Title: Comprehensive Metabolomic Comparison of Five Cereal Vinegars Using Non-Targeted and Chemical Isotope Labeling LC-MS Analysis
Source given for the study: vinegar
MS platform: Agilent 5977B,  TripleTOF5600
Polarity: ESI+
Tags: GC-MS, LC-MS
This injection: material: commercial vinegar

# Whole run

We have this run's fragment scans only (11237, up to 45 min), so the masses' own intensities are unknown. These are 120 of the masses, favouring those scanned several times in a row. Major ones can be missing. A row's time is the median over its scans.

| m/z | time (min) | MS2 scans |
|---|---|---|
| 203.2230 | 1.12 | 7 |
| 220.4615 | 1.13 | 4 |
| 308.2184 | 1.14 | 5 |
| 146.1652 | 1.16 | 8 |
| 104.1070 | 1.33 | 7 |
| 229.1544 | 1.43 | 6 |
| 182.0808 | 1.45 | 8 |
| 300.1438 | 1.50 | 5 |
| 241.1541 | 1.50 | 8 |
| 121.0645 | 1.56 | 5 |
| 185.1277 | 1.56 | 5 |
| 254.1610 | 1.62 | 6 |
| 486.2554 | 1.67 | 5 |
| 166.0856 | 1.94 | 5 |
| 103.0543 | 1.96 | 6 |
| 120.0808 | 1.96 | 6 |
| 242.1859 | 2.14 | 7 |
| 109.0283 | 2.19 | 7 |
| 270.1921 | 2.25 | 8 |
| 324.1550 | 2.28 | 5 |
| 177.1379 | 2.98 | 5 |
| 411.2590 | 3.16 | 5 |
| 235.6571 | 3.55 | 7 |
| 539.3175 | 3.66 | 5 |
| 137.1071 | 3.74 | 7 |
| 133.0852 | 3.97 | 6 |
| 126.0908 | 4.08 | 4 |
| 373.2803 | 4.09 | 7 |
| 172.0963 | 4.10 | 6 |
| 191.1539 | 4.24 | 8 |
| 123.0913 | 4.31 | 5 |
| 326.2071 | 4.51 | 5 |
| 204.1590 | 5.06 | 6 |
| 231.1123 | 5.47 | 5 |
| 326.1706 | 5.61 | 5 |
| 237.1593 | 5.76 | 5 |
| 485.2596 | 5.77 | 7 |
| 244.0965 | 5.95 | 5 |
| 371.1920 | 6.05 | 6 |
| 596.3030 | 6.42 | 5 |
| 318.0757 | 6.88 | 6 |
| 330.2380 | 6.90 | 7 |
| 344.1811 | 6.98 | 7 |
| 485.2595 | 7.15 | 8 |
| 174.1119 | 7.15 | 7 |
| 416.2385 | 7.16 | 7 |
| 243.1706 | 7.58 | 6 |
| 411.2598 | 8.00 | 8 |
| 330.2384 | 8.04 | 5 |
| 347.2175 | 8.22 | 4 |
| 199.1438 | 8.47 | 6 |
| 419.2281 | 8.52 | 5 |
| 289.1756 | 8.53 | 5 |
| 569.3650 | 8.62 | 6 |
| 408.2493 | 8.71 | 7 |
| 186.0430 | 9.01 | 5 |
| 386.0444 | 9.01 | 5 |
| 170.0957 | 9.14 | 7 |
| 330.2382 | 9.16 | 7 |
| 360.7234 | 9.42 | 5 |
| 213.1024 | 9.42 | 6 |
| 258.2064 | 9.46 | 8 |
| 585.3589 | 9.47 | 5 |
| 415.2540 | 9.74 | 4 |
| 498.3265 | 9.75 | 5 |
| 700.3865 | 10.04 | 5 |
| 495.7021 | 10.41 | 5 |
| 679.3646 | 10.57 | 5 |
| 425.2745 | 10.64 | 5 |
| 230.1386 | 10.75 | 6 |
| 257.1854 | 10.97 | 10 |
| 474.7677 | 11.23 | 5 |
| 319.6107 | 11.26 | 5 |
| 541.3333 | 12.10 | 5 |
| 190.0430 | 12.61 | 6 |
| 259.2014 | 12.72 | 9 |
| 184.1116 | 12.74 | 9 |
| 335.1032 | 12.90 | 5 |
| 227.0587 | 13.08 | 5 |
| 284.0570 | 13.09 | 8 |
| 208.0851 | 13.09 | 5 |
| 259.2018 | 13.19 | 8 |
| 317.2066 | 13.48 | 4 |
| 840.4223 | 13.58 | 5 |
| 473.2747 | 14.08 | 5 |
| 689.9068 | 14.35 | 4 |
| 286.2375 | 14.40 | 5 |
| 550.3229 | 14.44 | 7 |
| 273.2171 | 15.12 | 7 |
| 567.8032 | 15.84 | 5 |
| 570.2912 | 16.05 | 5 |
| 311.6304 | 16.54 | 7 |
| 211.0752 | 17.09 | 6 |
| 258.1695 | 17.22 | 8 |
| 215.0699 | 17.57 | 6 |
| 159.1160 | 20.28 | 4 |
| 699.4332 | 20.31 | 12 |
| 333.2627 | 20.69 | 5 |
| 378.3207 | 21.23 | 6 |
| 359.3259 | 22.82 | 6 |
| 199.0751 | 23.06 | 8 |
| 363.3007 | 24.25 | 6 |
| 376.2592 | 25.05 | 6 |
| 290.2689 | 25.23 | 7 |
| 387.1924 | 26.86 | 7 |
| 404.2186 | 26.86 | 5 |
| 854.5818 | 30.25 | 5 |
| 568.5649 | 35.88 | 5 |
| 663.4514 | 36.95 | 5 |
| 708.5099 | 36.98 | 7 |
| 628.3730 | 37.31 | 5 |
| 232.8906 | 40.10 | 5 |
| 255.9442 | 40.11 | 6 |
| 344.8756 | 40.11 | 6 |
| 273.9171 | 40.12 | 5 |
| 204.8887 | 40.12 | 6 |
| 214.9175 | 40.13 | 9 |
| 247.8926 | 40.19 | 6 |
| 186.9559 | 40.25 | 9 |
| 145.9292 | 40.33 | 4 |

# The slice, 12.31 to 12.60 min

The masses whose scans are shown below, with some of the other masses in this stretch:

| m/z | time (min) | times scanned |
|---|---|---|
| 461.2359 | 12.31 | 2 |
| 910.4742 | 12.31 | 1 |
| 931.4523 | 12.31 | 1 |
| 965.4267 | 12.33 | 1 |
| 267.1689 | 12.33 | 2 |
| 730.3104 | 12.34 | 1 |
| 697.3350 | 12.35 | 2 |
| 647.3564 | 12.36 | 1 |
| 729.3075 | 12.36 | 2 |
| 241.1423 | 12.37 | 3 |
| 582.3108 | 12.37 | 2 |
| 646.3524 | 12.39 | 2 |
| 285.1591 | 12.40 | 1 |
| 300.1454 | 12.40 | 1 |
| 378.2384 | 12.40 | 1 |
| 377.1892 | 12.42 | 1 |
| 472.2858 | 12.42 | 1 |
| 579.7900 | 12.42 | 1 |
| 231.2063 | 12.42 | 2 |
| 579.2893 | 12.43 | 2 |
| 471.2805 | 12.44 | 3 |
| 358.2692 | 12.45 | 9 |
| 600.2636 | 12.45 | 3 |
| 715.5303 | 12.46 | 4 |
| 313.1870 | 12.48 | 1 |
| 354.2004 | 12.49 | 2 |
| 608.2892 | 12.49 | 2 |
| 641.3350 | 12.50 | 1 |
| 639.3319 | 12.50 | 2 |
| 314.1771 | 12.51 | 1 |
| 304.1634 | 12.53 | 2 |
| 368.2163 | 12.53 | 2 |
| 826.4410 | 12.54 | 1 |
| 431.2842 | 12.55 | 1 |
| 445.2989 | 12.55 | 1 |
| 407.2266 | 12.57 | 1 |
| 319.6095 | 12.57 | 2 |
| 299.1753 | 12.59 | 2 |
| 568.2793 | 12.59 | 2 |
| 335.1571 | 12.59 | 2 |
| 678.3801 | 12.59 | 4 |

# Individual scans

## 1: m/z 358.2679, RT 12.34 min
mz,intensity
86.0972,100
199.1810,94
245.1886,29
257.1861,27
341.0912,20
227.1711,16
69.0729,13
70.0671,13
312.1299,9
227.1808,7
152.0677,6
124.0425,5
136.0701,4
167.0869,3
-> Likely formula C18H35N3O4 ([M+H]+, ion C18H36N3O4+). Confidence 0.94.
Annotated peaks:
- 86.0972 C5H12N+
- 152.0677 C3H10N3O4+
- 199.1810 C11H23N2O+
- 227.1808 C17H23+
- 245.1886 C15H23N3+•
- 257.1861 C13H25N2O3+
Possible structures for C18H35N3O4 [M+H]+ (probability):
- Leu-leu-leu, CC(C)CC(N)C(=O)NC(CC(C)C)C(=O)NC(CC(C)C)C(=O)O, p=0.15
- Ile-Ile-Ile, CCC(C)C(N)C(=O)NC(C(=O)NC(C(=O)O)C(C)CC)C(C)CC, p=0.04
- other, p=0.81

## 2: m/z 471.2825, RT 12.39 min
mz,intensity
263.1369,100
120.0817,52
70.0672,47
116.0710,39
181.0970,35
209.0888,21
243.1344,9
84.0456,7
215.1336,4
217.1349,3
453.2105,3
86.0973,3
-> Likely formula C22H38N4O7 ([M+H]+, ion C22H39N4O7+). Confidence 0.85.
Annotated peaks:
- 84.0456 C4H6NO+
- 116.0710 C5H10NO2+
- 120.0817 C8H10N+
- 181.0970 C9H13N2O2+
- 209.0888 C5H13N4O5+
- 243.1344 C11H19N2O4+

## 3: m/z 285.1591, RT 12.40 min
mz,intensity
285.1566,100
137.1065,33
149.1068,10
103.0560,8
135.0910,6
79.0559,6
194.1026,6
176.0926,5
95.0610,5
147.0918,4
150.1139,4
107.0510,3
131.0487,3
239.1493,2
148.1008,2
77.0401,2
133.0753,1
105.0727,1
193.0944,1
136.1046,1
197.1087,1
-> Candidate ion formulas, none certain: C17H21N2O2+ 0.74. If right, neutral C17H20N2O2, [M+H]+. Under C17H21N2O2+: fragment formulas: 149.1068 C9H13N2+, 147.0918 C9H11N2+, 137.1065 C8H13N2+, 135.0910 C8H11N2+, 131.0487 C9H7O+, 95.0610 C5H7N2+.

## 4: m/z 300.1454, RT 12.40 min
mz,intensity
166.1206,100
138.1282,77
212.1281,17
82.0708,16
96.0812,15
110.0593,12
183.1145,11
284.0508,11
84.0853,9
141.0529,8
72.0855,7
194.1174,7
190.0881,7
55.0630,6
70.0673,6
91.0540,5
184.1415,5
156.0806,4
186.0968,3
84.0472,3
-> Small ions: 138.1282 C9H16N+, 96.0812 C6H10N+.

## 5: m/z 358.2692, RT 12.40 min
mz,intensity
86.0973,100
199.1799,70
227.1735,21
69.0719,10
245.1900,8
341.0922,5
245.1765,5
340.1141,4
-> Likely formula C18H35N3O4 ([M+H]+, ion C18H36N3O4+). Confidence 0.97.
Annotated peaks:
- 86.0973 C5H12N+
- 199.1799 C11H23N2O+
- 245.1765 C13H25O4+
- 245.1900 C17H25O+
Possible structures for C18H35N3O4 [M+H]+ (probability):
- Leu-leu-leu, CC(C)CC(N)C(=O)NC(CC(C)C)C(=O)NC(CC(C)C)C(=O)O, p=0.15
- Ile-Ile-Ile, CCC(C)C(N)C(=O)NC(C(=O)NC(C(=O)O)C(C)CC)C(C)CC, p=0.04
- other, p=0.81

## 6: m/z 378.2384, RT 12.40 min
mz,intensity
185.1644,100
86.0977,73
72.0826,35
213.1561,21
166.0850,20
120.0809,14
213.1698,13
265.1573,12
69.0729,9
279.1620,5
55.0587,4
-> Tentatively Ile-Val-Phe, CCC(C)C(N)C(=O)NC(C(=O)NC(Cc1ccccc1)C(=O)O)C(C)C or a related isomer (C20H31N3O4, [M+H]+). Confidence 0.53. Likely class: Polypeptides.
Annotated peaks:
- 86.0977 C5H12N+
- 120.0809 C8H10N+
- 185.1644 C10H21N2O+
Possible structures for C20H31N3O4 [M+H]+ (probability):
- Ile-Val-Phe, CCC(C)C(N)C(=O)NC(C(=O)NC(Cc1ccccc1)C(=O)O)C(C)C, p=0.33
- Leu-Val-Phe, CC(C)CC(N)C(=O)NC(C(=O)NC(Cc1ccccc1)C(=O)O)C(C)C, p=0.04
- Val-Ile-Phe, CCC(C)C(NC(=O)C(N)C(C)C)C(=O)NC(Cc1ccccc1)C(=O)O, p=0.03
- other, p=0.60

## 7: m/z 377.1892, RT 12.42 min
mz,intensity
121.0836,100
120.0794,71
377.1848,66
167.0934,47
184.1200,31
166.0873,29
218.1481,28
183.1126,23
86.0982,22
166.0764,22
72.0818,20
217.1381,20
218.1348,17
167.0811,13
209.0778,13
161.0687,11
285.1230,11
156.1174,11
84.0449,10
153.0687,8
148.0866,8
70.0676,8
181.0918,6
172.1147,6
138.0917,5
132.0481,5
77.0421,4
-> Small ions: 148.0866 C8H10N3+, 84.0449 C4H6NO+, 72.0818 C4H10N+.

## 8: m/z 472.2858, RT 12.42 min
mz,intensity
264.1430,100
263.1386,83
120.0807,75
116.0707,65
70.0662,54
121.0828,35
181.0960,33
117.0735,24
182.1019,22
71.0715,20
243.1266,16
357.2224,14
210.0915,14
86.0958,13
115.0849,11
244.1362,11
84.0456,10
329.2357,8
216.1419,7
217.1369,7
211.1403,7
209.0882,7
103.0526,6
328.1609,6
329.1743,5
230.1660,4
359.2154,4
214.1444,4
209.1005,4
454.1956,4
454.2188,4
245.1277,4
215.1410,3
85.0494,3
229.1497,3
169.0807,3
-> Tentative composition C22H39N4O7+. The selected precursor is its M+1 isotope peak. Confidence 0.62.

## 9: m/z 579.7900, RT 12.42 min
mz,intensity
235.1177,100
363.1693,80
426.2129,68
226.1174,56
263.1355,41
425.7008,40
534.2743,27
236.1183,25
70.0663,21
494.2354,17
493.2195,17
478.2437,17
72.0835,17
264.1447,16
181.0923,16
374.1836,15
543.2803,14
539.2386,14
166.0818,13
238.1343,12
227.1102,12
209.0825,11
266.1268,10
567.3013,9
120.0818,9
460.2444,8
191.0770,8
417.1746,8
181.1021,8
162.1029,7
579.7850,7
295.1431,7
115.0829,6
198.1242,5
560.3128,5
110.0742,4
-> Small ions: 120.0818 C8H10N+, 70.0663 C4H8N+.

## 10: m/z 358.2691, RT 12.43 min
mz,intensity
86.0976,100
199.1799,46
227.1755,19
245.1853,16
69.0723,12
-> Likely formula C18H35N3O4 ([M+H]+, ion C18H36N3O4+). Confidence 0.98.
Annotated peaks:
- 86.0976 C5H12N+
- 199.1799 C11H23N2O+
- 227.1755 C12H23N2O2+
- 245.1853 C12H25N2O3+
Possible structures for C18H35N3O4 [M+H]+ (probability):
- Leu-leu-leu, CC(C)CC(N)C(=O)NC(CC(C)C)C(=O)NC(CC(C)C)C(=O)O, p=0.15
- Ile-Ile-Ile, CCC(C)C(N)C(=O)NC(C(=O)NC(C(=O)O)C(C)CC)C(C)CC, p=0.04
- other, p=0.81

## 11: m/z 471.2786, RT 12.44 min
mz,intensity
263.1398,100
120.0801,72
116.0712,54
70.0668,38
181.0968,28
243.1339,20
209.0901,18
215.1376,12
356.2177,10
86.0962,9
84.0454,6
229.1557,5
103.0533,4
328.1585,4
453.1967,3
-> Likely formula C22H38N4O7 ([M+H]+, ion C22H39N4O7+). Confidence 0.85.
Annotated peaks:
- 84.0454 C4H6NO+
- 86.0962 C5H12N+
- 116.0712 C5H10NO2+
- 120.0801 C8H10N+
- 181.0968 C9H13N2O2+
- 229.1557 C11H21N2O3+
- 243.1339 C11H19N2O4+
- 263.1398 C14H19N2O3+
- 356.2177 C17H30N3O5+

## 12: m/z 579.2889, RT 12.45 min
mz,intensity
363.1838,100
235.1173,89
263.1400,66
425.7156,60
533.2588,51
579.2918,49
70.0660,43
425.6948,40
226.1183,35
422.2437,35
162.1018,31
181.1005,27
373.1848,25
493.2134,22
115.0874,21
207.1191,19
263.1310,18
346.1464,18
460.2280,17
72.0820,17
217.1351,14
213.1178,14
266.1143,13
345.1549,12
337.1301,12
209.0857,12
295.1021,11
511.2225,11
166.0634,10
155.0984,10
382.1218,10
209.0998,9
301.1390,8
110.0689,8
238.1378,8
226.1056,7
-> Small ions: 115.0874 C5H11N2O+, 70.0660 C4H8N+.

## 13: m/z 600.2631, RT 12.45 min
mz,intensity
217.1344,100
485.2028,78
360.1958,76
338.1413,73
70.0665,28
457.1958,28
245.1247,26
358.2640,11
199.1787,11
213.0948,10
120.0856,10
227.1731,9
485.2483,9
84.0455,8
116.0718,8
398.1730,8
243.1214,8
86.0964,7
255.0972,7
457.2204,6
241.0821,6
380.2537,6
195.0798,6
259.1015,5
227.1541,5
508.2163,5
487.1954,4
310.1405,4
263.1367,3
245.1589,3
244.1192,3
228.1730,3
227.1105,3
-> Small ions: 116.0718 C5H10NO2+, 86.0964 C5H12N+, 84.0455 C4H6NO+.

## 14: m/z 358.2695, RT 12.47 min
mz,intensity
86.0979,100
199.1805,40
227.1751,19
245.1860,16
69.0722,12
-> Composition C18H36N3O4+; not identified further.

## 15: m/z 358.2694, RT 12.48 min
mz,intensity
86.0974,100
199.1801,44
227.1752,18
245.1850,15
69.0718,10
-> Likely formula C18H35N3O4 ([M+H]+, ion C18H36N3O4+). Confidence 0.98.
Annotated peaks:
- 86.0974 C5H12N+
- 199.1801 C11H23N2O+
- 227.1752 C12H23N2O2+
- 245.1850 C12H25N2O3+
Possible structures for C18H35N3O4 [M+H]+ (probability):
- Leu-leu-leu, CC(C)CC(N)C(=O)NC(CC(C)C)C(=O)NC(CC(C)C)C(=O)O, p=0.15
- Ile-Ile-Ile, CCC(C)C(N)C(=O)NC(C(=O)NC(C(=O)O)C(C)CC)C(C)CC, p=0.04
- other, p=0.81

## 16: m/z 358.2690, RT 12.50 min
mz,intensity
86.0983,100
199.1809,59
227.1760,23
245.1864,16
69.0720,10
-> Composition C18H36N3O4+; not identified further. Some main peaks are unassigned, so the spectrum may be mixed.

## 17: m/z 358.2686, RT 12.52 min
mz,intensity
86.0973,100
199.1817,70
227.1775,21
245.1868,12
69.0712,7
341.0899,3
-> Likely formula C18H35N3O4 ([M+H]+, ion C18H36N3O4+). Confidence 0.98.
Annotated peaks:
- 86.0973 C5H12N+
- 199.1817 C11H23N2O+
- 245.1868 C12H25N2O3+
Possible structures for C18H35N3O4 [M+H]+ (probability):
- Leu-leu-leu, CC(C)CC(N)C(=O)NC(CC(C)C)C(=O)NC(CC(C)C)C(=O)O, p=0.15
- Ile-Ile-Ile, CCC(C)C(N)C(=O)NC(C(=O)NC(C(=O)O)C(C)CC)C(C)CC, p=0.04
- other, p=0.81

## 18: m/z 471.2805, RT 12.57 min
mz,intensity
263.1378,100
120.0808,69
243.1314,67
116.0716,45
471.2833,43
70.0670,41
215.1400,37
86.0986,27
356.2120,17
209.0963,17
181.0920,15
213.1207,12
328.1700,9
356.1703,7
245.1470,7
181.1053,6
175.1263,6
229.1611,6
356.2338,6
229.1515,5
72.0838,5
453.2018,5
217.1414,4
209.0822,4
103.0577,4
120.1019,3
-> Likely formula C22H38N4O7 ([M+H]+, ion C22H39N4O7+). Confidence 0.84.
Annotated peaks:
- 116.0716 C5H10NO2+
- 120.0808 C8H10N+
- 209.0963 C15H13O+
- 213.1207 C5H17N4O5+
- 215.1400 C10H19N2O3+
- 243.1314 C6H19N4O6+
- 263.1378 C14H19N2O3+
- 356.1703 C17H26NO7+
- 356.2120 C21H28N2O3+•
- 356.2338 C21H30N3O2+
- 471.2833 C22H39N4O7+ precursor

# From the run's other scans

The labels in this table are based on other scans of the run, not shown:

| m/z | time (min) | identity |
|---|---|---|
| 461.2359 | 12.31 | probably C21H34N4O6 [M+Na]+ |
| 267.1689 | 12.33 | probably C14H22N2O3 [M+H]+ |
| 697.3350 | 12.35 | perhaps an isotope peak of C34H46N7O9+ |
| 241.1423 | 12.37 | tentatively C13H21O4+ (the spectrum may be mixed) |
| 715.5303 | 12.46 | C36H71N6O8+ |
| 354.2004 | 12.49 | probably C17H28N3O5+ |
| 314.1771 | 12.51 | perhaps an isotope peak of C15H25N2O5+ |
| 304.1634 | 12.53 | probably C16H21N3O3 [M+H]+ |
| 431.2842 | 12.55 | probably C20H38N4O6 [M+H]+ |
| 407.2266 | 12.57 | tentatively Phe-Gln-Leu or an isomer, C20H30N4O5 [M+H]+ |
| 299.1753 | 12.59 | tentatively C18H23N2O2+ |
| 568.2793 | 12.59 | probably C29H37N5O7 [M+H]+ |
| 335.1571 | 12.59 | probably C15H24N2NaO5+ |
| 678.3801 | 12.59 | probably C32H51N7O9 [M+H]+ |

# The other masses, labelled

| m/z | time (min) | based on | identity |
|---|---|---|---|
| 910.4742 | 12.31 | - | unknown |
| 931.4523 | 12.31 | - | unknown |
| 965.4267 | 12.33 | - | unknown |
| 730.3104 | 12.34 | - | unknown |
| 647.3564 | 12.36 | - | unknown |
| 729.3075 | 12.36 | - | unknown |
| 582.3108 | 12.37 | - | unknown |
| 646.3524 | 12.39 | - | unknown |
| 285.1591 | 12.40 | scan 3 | unknown |
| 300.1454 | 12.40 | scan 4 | unknown |
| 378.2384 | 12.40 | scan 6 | tentatively Ile-Val-Phe or an isomer, C20H31N3O4 [M+H]+ |
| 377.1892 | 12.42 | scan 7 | unknown |
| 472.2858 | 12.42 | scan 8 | perhaps an isotope peak of C22H39N4O7+ |
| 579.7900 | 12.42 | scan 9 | unknown |
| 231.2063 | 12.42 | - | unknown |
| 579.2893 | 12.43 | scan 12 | unknown |
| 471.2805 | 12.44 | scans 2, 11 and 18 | probably C22H38N4O7 [M+H]+ |
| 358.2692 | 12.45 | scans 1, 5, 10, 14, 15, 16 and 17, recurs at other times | probably C18H35N3O4 [M+H]+ (perhaps background, or a peak's tail) |
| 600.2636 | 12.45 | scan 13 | unknown |
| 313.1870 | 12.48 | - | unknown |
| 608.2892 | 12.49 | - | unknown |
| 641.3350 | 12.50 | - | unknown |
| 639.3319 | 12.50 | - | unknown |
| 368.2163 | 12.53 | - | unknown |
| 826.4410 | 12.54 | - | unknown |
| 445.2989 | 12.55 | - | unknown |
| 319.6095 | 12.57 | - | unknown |